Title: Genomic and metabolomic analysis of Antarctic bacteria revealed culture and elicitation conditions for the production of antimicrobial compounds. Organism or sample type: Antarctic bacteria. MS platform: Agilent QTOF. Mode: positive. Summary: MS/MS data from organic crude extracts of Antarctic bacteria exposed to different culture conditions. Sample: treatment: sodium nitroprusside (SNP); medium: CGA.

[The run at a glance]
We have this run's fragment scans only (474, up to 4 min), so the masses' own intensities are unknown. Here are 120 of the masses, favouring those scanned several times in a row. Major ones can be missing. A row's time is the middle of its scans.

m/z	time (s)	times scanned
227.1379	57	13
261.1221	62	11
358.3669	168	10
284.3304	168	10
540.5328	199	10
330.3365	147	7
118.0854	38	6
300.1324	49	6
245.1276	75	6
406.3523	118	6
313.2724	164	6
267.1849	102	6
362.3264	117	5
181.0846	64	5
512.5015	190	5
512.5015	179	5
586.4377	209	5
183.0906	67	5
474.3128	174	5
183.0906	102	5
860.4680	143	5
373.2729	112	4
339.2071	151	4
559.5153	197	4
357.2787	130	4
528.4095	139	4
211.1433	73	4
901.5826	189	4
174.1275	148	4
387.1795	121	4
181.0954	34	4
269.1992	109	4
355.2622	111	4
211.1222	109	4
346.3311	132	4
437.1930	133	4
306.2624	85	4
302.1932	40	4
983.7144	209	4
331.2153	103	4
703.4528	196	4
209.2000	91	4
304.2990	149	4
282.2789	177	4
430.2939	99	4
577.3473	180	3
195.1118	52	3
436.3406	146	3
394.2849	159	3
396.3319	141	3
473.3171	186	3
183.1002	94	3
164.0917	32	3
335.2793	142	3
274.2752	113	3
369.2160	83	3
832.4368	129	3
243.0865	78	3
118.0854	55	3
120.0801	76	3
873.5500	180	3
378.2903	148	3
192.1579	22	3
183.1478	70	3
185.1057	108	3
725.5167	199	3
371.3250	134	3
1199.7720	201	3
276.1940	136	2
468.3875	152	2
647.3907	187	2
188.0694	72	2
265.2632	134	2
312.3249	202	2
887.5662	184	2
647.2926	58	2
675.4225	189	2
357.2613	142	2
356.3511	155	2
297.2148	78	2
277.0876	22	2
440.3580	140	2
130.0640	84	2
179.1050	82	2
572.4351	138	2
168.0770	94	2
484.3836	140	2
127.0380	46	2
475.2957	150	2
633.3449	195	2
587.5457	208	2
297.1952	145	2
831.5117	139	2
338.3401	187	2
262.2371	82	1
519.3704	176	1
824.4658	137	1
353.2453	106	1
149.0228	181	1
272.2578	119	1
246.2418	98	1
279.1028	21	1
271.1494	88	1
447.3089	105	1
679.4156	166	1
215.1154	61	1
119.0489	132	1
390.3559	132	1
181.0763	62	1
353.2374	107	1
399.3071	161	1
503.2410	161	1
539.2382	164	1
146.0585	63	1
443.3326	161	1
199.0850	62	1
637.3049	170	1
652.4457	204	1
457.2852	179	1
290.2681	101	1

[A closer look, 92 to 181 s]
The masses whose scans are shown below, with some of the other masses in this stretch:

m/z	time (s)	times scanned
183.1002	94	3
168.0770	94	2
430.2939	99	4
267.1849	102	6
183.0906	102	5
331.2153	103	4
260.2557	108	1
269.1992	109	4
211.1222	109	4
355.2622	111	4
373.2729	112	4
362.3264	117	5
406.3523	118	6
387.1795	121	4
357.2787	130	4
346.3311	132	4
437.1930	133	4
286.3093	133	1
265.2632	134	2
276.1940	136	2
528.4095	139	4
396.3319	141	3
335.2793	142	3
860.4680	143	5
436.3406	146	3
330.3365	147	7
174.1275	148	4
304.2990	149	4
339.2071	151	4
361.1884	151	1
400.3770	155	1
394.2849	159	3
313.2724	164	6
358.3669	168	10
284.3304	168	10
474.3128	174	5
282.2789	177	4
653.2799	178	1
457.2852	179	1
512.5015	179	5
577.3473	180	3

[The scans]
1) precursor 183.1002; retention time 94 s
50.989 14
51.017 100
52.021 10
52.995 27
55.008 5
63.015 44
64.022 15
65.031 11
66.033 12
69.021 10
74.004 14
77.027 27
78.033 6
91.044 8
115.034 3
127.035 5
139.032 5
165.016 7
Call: Ion formula C10H15O3+; adduct and structure open. This scan alone may not settle the call. Some main peaks are unassigned, so the spectrum may be mixed.

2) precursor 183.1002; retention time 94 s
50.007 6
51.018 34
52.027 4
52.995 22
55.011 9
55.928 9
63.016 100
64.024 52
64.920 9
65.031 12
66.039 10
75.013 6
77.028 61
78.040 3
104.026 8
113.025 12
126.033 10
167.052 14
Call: Tentative composition C10H15O3+. This scan alone may not settle the call. Some main peaks are unassigned, so the spectrum may be mixed.

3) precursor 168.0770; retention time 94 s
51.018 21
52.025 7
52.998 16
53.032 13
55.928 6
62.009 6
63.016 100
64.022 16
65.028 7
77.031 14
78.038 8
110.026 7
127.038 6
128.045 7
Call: Tentative composition C7H10N3O2+. This scan alone may not settle the call. Some main peaks are unassigned, so the spectrum may be mixed.

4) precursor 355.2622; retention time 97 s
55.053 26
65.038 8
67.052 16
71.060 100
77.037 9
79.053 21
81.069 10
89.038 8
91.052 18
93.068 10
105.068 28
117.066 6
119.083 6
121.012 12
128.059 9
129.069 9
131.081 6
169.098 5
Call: Low-mass fragments fit 71.060 C3H7N2+, 55.053 C4H7+.

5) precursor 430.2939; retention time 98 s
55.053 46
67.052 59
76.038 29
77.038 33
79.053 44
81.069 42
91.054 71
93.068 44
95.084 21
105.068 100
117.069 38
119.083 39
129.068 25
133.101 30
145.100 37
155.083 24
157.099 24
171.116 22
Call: Tentative composition C26H40NO4+. Confidence 0.79.
Fragment ions:
- 55.053 = C4H7+
- 67.052 = C5H7+
- 76.038 = C2H6NO2+
- 77.038 = C6H5+
- 79.053 = C6H7+
- 81.069 = C6H9+
- 91.054 = C7H7+
- 93.068 = C7H9+
- 95.084 = C7H11+
- 105.068 = C8H9+
- 117.069 = C9H9+
- 133.101 = C10H13+
- 145.100 = C11H13+
- 157.099 = C12H13+
- 171.116 = C13H15+

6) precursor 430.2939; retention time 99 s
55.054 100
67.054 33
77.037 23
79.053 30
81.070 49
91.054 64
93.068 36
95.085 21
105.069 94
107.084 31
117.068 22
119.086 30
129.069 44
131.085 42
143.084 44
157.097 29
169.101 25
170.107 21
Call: Tentative composition C26H40NO4+. Confidence 0.79.
Fragment ions:
- 55.054 = C4H7+
- 67.054 = C5H7+
- 77.037 = C6H5+
- 79.053 = C6H7+
- 81.070 = C6H9+
- 91.054 = C7H7+
- 93.068 = C7H9+
- 95.085 = C7H11+
- 105.069 = C8H9+
- 107.084 = C8H11+
- 117.068 = C9H9+
- 119.086 = C9H11+
- 129.069 = C10H9+
- 131.085 = C10H11+
- 143.084 = C11H11+
- 169.101 = C13H13+

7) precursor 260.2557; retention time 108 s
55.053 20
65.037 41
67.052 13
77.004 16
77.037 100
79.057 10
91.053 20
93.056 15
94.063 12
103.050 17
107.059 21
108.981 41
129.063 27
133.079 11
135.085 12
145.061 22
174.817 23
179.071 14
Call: Tentative composition C15H34NO2+. This scan alone may not settle the call. Some main peaks are unassigned, so the spectrum may be mixed.

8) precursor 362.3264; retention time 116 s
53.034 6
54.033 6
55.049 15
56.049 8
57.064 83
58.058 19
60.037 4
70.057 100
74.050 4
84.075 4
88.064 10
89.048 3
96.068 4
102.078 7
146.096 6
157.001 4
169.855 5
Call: Tentative composition C20H44NO4+. This scan alone may not settle the call. Some main peaks are unassigned, so the spectrum may be mixed.

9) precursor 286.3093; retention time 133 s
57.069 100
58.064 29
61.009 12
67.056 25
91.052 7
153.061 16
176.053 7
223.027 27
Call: Tentative composition C18H40NO+. Confidence 0.68.
Fragment ions:
- 57.069 = C4H9+
- 58.064 = C3H8N+

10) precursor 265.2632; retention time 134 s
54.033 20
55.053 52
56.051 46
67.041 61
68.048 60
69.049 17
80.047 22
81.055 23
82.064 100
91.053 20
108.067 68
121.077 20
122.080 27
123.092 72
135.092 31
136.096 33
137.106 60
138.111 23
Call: Tentative formulas, best first: C17H33N2+, score 0.53. Under C17H33N2+: assigned product ions: 137.106 C8H13N2+, 123.092 C7H11N2+, 91.053 C7H7+, 82.064 C5H8N+, 68.048 C4H6N+, 55.053 C4H7+, 54.033 C3H4N+.

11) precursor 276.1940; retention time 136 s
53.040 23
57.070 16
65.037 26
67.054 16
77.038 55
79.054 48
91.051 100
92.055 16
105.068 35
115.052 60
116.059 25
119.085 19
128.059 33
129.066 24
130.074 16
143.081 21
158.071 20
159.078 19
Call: Ion formula C17H26NO2+; adduct and structure open. Some main peaks are unassigned, so the spectrum may be mixed.

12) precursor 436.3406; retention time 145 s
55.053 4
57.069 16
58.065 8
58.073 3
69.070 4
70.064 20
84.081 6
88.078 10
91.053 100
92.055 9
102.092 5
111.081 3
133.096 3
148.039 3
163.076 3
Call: C26H46NO4+; most likely C26H45NO4 as [M+H]+. No structure assigned. Confidence 0.73.
Fragment ions:
- 57.069 = C4H9+
- 58.065 = C3H8N+
- 69.070 = C5H9+
- 70.064 = C4H8N+
- 84.081 = C5H10N+
- 91.053 = C7H7+
- 102.092 = C5H12NO+

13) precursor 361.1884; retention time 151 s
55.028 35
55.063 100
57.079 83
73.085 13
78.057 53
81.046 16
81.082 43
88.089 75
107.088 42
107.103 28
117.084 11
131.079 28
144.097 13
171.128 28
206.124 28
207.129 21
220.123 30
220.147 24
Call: Tentative composition C21H26N2NaO2+. This ion alone may not settle the call. Some main peaks are unassigned, so the spectrum may be mixed.

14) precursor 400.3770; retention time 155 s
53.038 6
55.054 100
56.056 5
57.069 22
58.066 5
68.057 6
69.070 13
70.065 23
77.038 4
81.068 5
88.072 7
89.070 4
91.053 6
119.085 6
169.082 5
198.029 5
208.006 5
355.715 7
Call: Tentative composition C24H50NO3+. This scan alone may not settle the call. Confidence 0.83.
Fragment ions:
- 53.038 = C4H5+
- 55.054 = C4H7+
- 57.069 = C4H9+
- 58.066 = C3H8N+
- 69.070 = C5H9+
- 70.065 = C4H8N+
- 77.038 = C6H5+
- 81.068 = C6H9+
- 91.053 = C7H7+
- 119.085 = C9H11+

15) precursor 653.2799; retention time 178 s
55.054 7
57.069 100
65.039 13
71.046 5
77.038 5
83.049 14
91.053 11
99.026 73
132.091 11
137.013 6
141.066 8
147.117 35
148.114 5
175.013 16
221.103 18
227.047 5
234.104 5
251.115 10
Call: Low-mass fragments fit 147.117 C11H15+, 65.039 C5H5+, 57.069 C4H9+, 55.054 C4H7+.

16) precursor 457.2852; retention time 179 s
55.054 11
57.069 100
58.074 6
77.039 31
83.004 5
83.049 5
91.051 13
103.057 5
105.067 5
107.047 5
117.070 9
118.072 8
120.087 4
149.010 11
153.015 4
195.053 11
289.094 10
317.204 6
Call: C28H42O3P+; most likely C28H41O3P as [M+H]+. No structure assigned. Confidence 0.87. Likely class: Benzene and substituted derivatives.
Fragment ions:
- 55.054 = C4H7+
- 57.069 = C4H9+
- 77.039 = C6H5+
- 117.070 = C9H9+

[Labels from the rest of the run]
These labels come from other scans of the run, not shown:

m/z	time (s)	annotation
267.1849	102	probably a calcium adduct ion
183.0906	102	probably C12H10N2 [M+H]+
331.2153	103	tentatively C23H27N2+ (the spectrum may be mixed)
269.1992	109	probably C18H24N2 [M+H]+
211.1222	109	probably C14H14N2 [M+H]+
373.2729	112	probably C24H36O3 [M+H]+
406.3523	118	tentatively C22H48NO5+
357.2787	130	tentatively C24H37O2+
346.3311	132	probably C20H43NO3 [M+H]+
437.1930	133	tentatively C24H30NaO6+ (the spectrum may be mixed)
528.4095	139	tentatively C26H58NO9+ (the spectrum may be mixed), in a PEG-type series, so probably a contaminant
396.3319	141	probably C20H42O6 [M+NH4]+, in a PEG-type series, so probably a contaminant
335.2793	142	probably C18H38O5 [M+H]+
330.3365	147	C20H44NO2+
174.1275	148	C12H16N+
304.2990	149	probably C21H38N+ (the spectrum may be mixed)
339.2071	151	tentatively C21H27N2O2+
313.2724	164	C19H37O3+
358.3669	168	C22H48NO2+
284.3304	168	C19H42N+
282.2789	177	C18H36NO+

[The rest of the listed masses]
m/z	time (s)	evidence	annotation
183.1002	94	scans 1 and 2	probably C10H15O3+ (the spectrum may be mixed)
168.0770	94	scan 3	tentatively C7H10N3O2+ (the spectrum may be mixed)
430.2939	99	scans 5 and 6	tentatively C26H40NO4+
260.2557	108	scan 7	tentatively C15H34NO2+ (the spectrum may be mixed)
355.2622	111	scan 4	unknown
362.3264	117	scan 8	tentatively C20H44NO4+ (the spectrum may be mixed)
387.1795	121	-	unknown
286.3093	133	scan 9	tentatively C18H40NO+
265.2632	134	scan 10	unknown
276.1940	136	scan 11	probably C17H26NO2+ (the spectrum may be mixed)
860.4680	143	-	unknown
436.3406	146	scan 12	probably C26H45NO4 [M+H]+
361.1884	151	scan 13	tentatively C21H26N2NaO2+ (the spectrum may be mixed)
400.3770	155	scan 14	tentatively C24H50NO3+
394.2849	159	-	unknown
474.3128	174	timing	probably [M+NH4]+ of the molecule that gives 457.2852 (C28H41O3P)
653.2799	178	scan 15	unknown
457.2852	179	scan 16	probably C28H41O3P [M+H]+
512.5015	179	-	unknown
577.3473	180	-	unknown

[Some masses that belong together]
- At 179 s, 2 masses probably come from one molecule, C28H41O3P: 457.2852 [M+H]+ and 474.3128 [M+NH4]+.